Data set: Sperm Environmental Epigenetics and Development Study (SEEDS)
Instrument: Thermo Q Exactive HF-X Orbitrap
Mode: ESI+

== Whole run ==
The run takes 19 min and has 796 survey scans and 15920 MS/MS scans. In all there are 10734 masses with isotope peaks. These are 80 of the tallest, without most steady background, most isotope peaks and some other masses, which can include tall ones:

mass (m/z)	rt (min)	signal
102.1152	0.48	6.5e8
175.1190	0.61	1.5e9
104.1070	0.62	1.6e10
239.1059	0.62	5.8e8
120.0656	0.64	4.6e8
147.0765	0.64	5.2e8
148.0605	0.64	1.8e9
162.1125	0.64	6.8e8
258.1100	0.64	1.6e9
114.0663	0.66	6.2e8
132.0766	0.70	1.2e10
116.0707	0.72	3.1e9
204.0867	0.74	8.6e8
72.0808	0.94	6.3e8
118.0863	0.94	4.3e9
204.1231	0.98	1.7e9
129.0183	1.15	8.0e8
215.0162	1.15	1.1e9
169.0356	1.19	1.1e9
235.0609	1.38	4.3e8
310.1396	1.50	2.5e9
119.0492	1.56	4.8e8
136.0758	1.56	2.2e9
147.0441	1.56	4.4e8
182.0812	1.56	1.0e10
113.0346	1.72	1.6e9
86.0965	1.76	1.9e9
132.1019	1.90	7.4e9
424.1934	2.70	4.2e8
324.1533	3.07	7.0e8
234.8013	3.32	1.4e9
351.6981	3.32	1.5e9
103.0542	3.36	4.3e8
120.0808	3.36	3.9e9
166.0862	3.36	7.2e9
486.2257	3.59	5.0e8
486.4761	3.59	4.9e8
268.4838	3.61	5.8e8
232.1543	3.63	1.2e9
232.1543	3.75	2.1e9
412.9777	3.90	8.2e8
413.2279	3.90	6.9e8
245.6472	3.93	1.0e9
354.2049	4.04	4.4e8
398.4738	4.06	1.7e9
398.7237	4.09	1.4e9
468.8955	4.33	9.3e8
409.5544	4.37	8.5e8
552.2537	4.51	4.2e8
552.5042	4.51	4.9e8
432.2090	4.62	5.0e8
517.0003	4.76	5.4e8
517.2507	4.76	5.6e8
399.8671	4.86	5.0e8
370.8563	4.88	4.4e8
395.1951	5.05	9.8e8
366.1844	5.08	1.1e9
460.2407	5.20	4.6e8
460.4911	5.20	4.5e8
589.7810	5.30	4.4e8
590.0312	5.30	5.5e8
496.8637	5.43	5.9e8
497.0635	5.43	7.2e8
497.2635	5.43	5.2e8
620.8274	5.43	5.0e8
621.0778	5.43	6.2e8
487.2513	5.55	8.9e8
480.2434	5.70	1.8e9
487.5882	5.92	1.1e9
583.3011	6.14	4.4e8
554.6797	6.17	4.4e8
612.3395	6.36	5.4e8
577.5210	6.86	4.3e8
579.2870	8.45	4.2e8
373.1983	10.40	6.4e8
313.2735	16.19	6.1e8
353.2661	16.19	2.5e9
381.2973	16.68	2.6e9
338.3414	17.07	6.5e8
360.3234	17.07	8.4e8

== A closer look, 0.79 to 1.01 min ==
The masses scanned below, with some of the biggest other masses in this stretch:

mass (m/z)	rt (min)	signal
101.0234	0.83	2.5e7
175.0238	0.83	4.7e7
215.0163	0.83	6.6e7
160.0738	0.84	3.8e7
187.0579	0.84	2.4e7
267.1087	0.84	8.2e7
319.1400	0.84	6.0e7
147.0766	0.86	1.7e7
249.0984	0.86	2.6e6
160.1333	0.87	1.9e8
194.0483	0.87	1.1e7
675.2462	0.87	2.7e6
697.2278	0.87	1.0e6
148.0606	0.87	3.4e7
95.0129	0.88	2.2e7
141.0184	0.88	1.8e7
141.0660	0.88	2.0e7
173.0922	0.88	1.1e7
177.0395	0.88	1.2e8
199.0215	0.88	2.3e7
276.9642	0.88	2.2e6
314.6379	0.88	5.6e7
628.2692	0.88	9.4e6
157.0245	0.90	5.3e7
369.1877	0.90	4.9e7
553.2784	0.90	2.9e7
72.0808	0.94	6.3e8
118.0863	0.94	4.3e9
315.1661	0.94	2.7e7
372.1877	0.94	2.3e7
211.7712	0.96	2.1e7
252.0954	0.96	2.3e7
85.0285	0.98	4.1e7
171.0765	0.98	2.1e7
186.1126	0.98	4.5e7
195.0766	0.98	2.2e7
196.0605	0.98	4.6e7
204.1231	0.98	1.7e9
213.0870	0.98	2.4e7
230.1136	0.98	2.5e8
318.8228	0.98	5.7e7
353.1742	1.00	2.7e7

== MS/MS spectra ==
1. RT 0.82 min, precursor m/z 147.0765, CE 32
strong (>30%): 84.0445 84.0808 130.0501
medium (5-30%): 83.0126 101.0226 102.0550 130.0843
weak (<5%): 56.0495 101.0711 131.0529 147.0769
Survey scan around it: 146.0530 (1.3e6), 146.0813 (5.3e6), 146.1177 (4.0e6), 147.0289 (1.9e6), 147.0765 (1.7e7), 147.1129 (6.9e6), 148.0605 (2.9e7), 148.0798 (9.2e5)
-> Glutamine, C5H10N2O3, [M+H]+, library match (level 2). SMILES N=C(O)CCC(N)C(=O)O.
Fragment ions: 56.0495 C3H6N+ loss of C2H5NO3; 84.0445 C4H6NO+ loss of CH5NO2; 101.0711 C4H9N2O+ loss of CH2O2; 102.0550 C4H8NO2+ loss of CH3NO; 130.0501 C5H8NO3+ loss of NH3; 147.0769 precursor

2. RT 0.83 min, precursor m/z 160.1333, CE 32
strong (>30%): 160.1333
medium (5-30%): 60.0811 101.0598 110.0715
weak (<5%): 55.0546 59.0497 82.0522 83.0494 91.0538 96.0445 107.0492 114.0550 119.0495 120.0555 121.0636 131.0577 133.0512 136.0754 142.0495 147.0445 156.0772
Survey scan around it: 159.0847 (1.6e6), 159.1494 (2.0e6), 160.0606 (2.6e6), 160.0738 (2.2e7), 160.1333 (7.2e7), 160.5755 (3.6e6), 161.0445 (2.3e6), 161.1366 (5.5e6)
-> Composition C8H18NO2+; not identified further. Estimated probability 1.00.
Fragment ions: 55.0546 C4H7+; 60.0811 C3H10N+; 83.0494 C5H7O+; 101.0598 C5H9O2+ loss of C3H9N; 160.1333 precursor

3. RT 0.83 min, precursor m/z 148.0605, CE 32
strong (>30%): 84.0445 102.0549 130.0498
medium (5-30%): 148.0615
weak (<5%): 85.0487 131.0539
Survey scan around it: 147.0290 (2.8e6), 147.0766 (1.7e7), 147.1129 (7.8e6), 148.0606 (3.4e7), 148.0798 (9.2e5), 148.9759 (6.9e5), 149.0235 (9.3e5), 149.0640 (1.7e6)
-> Putatively glutamic acid (C5H9NO4, [M+H]+): NC(CCC(=O)O)C(=O)O.
Fragment ions: 84.0445 C4H6NO+ loss of CH2O2 + H2O; 102.0549 C4H8NO2+ loss of CH2O2; 130.0498 C5H8NO3+ loss of H2O; 148.0615 precursor

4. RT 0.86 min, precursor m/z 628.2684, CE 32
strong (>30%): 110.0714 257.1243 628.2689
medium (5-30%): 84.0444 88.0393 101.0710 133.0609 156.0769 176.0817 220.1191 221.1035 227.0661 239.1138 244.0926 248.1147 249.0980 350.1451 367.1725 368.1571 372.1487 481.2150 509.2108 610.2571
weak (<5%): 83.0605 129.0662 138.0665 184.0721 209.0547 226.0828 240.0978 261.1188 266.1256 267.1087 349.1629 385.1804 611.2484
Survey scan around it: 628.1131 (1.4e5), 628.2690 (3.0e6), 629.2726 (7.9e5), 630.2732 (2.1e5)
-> Ion C24H38N9O11+, likely [M+H]+ of C24H37N9O11; structure open. Estimated probability 1.00.
Chance of each structure for C24H37N9O11 [M+H]+: 0.20 CC(O)C(NC(=O)C(Cc1cnc[nH]1)NC(=O)C(CCC(N)=O)NC(=O)C(CCC(N)=O)NC(=O)C(N)CC(=O)O)C(=O)O (in silico); 0.80 other
Fragment ions: 84.0444 C4H6NO+; 88.0393 C3H6NO2+; 101.0710 C4H9N2O+; 110.0714 C5H8N3+; 129.0662 C5H9N2O2+; 133.0609 C4H9N2O3+; 156.0769 C6H10N3O2+; 176.0817 C9H10N3O+; 221.1035 C10H13N4O2+; 227.0661 C9H11N2O5+; 239.1138 C10H15N4O3+; 244.0926 C9H14N3O5+; 248.1147 C11H14N5O2+; 261.1188 C9H17N4O5+; 368.1571 C15H22N5O6+; 372.1487 C9H22N7O9+; 509.2108 C20H29N8O8+; 610.2571 C24H36N9O10+ loss of H2O; 628.2689 precursor

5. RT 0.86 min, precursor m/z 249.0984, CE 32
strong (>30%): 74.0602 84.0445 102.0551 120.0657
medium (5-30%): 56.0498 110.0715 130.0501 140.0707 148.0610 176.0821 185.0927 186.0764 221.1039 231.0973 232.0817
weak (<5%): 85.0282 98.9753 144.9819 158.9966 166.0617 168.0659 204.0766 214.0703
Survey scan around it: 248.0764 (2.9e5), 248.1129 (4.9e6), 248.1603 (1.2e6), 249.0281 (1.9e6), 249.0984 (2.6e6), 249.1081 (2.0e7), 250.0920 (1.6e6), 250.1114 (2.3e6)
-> Ion formula probably C11H13N4O3+. The call may need more than this one scan. Estimated probability 0.79. The spectrum may be mixed.
Chance of each structure for C11H14N4O4 [M+H-H2O]+: 0.19 O=C1CCC(C(=O)NC(Cc2cnc[nH]2)C(=O)O)N1; 0.81 other
Fragment ions: 56.0498 C3H6N+; 74.0602 C3H8NO+; 84.0445 C4H6NO+; 102.0551 C4H8NO2+; 110.0715 C5H8N3+; 130.0501 C5H8NO3+; 140.0707 C7H10NO2+; 176.0821 C9H10N3O+ loss of C2H3NO2; 221.1039 C10H13N4O2+ loss of CO

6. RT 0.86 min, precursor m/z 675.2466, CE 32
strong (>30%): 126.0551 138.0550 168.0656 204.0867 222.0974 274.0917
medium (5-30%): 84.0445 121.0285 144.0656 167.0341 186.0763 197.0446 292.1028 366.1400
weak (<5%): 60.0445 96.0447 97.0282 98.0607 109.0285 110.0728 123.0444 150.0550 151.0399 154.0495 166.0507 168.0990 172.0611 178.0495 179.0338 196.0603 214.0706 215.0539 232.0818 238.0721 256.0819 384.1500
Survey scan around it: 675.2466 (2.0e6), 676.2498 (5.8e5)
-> [M+H]+ of 3'-SLN (C25H42N2O19); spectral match. CC(=O)NC1C(O)OC(CO)C(OC2OC(CO)C(O)C(OC3(C(=O)O)CC(O)C(NC(C)=O)C(C(O)C(O)CO)O3)C2O)C1O Alternative with the same formula: 6'-SLN (CC(=O)NC1C(O)OC(CO)C(OC2OC(COC3(C(=O)O)CC(O)C(NC(C)=O)C(C(O)C(O)CO)O3)C(O)C(O)C2O)C1O).
Fragment ions: 84.0445 C4H6NO+; 96.0447 C5H6NO+; 98.0607 C5H8NO+; 121.0285 C7H5O2+; 126.0551 C6H8NO2+; 138.0550 C7H8NO2+; 144.0656 C6H10NO3+; 151.0399 C8H7O3+; 166.0507 C8H8NO3+; 167.0341 C8H7O4+; 168.0656 C8H10NO3+; 172.0611 C7H10NO4+; 179.0338 C9H7O4+; 186.0763 C8H12NO4+; 196.0603 C9H10NO4+; 197.0446 C9H9O5+; 204.0867 C8H14NO5+; 214.0706 C9H12NO5+; 222.0974 C8H16NO6+; 232.0818 C9H14NO6+; 256.0819 C11H14NO6+; 274.0917 C11H16NO7+; 292.1028 C11H18NO8+; 366.1400 C14H24NO10+

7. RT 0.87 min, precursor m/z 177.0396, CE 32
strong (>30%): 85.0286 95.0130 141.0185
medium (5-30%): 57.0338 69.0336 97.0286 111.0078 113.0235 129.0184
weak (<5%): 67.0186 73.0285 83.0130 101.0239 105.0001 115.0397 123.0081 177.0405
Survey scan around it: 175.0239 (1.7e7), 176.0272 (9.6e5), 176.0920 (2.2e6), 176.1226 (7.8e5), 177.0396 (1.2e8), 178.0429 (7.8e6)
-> [M+H]+, C6H8O6, O=C1OC(C(O)CO)C(O)=C1O, Ascorbic acid [level 2] The isomer OCC(O)c1oc(O)c(O)c1O fits about as well.
Fragment ions: 57.0338 C3H5O+; 67.0186 C4H3O+; 69.0336 C4H5O+; 73.0285 C3H5O2+; 83.0130 C4H3O2+ loss of C2H6O4; 85.0286 C4H5O2+ loss of C2H4O4; 95.0130 C5H3O2+; 97.0286 C5H5O2+ loss of CH4O4; 101.0239 C4H5O3+ loss of C2H4O3; 111.0078 C5H3O3+; 113.0235 C5H5O3+ loss of CH2O2 + H2O; 115.0397 C5H7O3+ loss of CH2O3; 129.0184 C5H5O4+ loss of CH4O2; 141.0185 C6H5O4+ loss of 2 H2O; 177.0405 precursor

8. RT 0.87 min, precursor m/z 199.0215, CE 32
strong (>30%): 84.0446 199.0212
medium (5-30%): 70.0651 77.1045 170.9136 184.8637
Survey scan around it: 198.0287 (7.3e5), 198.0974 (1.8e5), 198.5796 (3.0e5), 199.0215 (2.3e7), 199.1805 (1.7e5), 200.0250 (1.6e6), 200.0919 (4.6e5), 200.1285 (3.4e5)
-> Comes out with scan 7, and the two masses fit one molecule, C6H8O6, as [M+H]+ there and [M+Na]+ here. From this scan alone: No confident match or formula.

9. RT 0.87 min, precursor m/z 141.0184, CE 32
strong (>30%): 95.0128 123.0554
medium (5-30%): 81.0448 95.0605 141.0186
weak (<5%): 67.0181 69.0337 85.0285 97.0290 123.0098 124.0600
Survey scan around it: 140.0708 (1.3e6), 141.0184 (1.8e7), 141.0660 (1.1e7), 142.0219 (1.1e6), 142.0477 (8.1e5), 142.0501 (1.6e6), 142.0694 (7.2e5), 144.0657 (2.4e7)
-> Elutes with scan 7, which has this ion among its fragments, so it may be a piece broken off in the ion source. From this scan alone: Composition C6H5O4+; not identified further. May be an in-source fragment. Some main peaks are unassigned, so the spectrum may be mixed.

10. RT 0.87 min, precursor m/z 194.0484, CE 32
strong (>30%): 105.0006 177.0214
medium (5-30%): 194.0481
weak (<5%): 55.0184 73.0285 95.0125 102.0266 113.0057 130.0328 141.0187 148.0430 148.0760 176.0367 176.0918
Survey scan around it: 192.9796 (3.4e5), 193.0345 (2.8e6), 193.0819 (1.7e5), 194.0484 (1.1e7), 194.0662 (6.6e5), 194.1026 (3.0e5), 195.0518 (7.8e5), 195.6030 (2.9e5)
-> Composition C6H12NO4S+; not identified further. Estimated probability 1.00.
Fragment ions: 73.0285 C3H5O2+; 105.0006 C3H5O2S+ loss of C3H7NO2; 177.0214 C6H9O4S+ loss of NH3; 194.0481 precursor

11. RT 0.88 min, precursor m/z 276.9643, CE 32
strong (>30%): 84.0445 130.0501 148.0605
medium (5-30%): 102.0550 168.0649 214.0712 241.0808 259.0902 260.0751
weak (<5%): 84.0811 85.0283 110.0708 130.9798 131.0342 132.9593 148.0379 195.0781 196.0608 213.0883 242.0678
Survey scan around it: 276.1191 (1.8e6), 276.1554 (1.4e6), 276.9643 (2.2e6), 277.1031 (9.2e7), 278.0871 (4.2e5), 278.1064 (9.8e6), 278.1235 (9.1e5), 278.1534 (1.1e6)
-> No confident match or formula. The spectrum may be mixed.

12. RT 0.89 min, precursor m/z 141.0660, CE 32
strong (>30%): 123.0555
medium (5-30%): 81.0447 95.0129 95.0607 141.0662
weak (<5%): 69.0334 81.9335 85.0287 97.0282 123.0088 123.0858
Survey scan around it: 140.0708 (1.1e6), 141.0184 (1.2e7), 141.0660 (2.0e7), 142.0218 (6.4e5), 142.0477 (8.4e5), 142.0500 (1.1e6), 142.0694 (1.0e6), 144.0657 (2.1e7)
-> Composition C6H9N2O2+; not identified further. Estimated probability 1.00.
Fragment ions: 81.0447 C4H5N2+ loss of C2H4O2; 95.0129 C5H3O2+ loss of CH6N2; 95.0607 C5H7N2+ loss of CH2O2; 123.0555 C6H7N2O+ loss of H2O; 141.0662 precursor

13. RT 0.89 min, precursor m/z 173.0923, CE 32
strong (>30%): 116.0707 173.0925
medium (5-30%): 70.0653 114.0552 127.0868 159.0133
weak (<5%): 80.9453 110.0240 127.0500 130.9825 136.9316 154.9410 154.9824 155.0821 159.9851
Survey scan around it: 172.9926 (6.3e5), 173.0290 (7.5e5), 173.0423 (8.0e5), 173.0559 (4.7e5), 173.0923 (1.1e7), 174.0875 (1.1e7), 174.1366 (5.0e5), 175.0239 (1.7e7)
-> Likely Glycyl-L-proline, NCC(=O)N1CCCC1C(=O)O or a close isomer (C7H12N2O3, [M+H]+). Estimated probability 0.89.
Fragment ions: 70.0653 C4H8N+; 114.0552 C5H8NO2+ loss of C2H5NO; 116.0707 C5H10NO2+ loss of C2H3NO; 127.0868 C6H11N2O+ loss of CH2O2; 173.0925 precursor

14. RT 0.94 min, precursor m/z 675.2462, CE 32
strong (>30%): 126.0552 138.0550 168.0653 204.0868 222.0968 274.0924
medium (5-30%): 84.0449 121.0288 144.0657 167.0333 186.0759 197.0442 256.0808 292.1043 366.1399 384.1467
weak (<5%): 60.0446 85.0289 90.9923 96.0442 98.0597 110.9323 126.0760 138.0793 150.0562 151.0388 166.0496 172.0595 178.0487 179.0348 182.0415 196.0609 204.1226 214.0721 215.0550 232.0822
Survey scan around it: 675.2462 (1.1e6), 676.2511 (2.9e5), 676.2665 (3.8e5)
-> 3'-SLN, C25H42N2O19, [M+H]+, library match (level 2). SMILES O1C(O)C(NC(C)=O)C(O)C(OC2OC(CO)C(O)C(OC3(C(=O)O)CC(O)C(NC(C)=O)C(C(O)C(O)CO)O3)C2O)C1CO Could also be 6'-SLN (CC(=O)NC1C(O)OC(CO)C(OC2OC(COC3(C(=O)O)CC(O)C(NC(C)=O)C(C(O)C(O)CO)O3)C(O)C(O)C2O)C1O).
Fragment ions: 84.0449 C4H6NO+; 96.0442 C5H6NO+; 98.0597 C5H8NO+; 121.0288 C7H5O2+; 126.0552 C6H8NO2+; 138.0550 C7H8NO2+; 144.0657 C6H10NO3+; 151.0388 C8H7O3+; 166.0496 C8H8NO3+; 167.0333 C8H7O4+; 168.0653 C8H10NO3+; 179.0348 C9H7O4+; 186.0759 C8H12NO4+; 196.0609 C9H10NO4+; 197.0442 C9H9O5+; 204.0868 C8H14NO5+; 214.0721 C9H12NO5+; 215.0550 C9H11O6+; 222.0968 C8H16NO6+; 232.0822 C9H14NO6+; 274.0924 C11H16NO7+; 366.1399 C14H24NO10+

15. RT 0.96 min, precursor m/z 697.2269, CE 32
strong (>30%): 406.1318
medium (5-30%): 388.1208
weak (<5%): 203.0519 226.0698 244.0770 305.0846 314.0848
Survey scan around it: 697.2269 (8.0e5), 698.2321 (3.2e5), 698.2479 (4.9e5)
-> Elutes with scan 6, and together they fit one molecule, C25H42N2O19, as [M+H]+ there and [M+Na]+ here. So this ion is probably C25H42N2NaO19+.
Chance of each structure for C25H42N2O19 [M+Na]+: 0.07 CC(=O)NC1C(O)OC(COC2(C(=O)O)CC(O)C(NC(C)=O)C(C(O)C(O)CO)O2)C(OC2OC(CO)C(O)C(O)C2O)C1O; 0.07 3'-SLN, CC(=O)NC1C(O)OC(CO)C(OC2OC(CO)C(O)C(OC3(C(=O)O)CC(O)C(NC(C)=O)C(C(O)C(O)CO)O3)C2O)C1O; 0.07 CC(=O)NC1C(O)OC(CO)C(OC2OC(CO)C(OC3(C(=O)O)CC(O)C(NC(C)=O)C(C(O)C(O)CO)O3)C(O)C2O)C1O; 0.06 6'-SLN, CC(=O)NC1C(O)OC(CO)C(OC2OC(COC3(C(=O)O)CC(O)C(NC(C)=O)C(C(O)C(O)CO)O3)C(O)C(O)C2O)C1O; 0.04 Adgggg, CC(=O)NC1C(O)CC(OC2C(O)C(CO)OC(OC3C(O)C(CO)OC(O)C3NC(C)=O)C2O)(C(=O)O)OC1C(O)C(O)CO; 0.69 other
Fragment ions: 388.1208 C14H23NNaO10+; 406.1318 C14H25NNaO11+

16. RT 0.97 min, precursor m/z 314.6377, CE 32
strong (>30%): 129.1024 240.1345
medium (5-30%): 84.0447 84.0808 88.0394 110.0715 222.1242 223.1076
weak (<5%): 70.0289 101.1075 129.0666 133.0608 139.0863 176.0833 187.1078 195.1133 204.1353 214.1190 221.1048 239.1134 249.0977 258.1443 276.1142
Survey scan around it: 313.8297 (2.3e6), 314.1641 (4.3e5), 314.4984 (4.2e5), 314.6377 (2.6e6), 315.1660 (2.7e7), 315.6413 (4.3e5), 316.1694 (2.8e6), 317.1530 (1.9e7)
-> Reads as multiply charged ion. This ion alone may not settle the call. Estimated probability 0.90. The spectrum may be mixed.

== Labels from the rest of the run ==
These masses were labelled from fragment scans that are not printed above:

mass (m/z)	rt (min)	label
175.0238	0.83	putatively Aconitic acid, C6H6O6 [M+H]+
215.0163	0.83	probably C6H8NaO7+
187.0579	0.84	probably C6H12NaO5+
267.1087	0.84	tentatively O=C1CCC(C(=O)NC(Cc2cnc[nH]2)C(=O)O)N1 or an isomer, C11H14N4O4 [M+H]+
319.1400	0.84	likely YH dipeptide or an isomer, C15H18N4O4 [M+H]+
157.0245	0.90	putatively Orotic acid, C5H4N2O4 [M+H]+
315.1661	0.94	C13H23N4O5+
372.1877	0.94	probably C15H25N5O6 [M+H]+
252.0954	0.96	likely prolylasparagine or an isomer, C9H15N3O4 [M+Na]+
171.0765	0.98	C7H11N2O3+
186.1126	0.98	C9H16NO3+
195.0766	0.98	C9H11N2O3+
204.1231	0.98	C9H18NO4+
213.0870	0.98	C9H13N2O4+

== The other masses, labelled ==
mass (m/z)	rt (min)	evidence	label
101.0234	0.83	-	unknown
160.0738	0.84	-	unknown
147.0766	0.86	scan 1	putatively Glutamine, C5H10N2O3 [M+H]+
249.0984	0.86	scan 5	tentatively C11H13N4O3+ (the spectrum may be mixed)
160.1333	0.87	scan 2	C8H18NO2+
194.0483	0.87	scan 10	C6H12NO4S+
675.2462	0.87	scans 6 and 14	putatively 3'-SLN or an isomer, C25H42N2O19 [M+H]+
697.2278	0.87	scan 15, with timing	probably [M+Na]+ of the molecule that gives 675.2462 (putatively 3'-SLN or an isomer)
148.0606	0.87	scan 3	putatively glutamic acid, C5H9NO4 [M+H]+
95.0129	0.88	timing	probably an in-source fragment of the molecule that gives 177.0395 (putatively Ascorbic acid or an isomer)
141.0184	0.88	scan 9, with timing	C6H5O4+, probably an in-source fragment of the molecule that gives 177.0395 (putatively Ascorbic acid or an isomer)
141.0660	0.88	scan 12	C6H9N2O2+
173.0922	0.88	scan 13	likely Glycyl-L-proline or an isomer, C7H12N2O3 [M+H]+
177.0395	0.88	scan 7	putatively Ascorbic acid or an isomer, C6H8O6 [M+H]+
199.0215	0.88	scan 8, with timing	probably [M+Na]+ of the molecule that gives 177.0395 (putatively Ascorbic acid or an isomer)
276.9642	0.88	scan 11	unknown
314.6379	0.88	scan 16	probably a multiply charged ion
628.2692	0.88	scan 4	probably C24H37N9O11 [M+H]+
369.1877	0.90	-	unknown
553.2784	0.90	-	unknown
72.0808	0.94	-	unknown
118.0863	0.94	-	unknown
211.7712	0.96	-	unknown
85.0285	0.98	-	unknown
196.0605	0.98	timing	probably [M+H-NH3]+ of the molecule that gives 213.0870 (C9H12N2O4)
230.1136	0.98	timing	probably [M+H]+ of the molecule that gives 252.0954 (likely prolylasparagine or an isomer)
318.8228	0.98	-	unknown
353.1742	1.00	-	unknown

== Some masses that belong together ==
- At 0.87 min, 2 masses probably come from one molecule, putatively 3'-SLN or an isomer (C25H42N2O19): 675.2462 [M+H]+ and 697.2278 [M+Na]+.
- At 0.88 min, 4 masses probably come from one molecule, putatively Ascorbic acid or an isomer (C6H8O6): 177.0395 [M+H]+, 199.0215 [M+Na]+, 95.0129 fragment and 141.0184 fragment.
- At 0.96 min, 2 masses probably come from one molecule, likely prolylasparagine or an isomer (C9H15N3O4): 252.0954 [M+Na]+ and 230.1136 [M+H]+.
- At 0.98 min, 2 masses probably come from one molecule, C9H12N2O4: 213.0870 [M+H]+ and 196.0605 [M+H-NH3]+.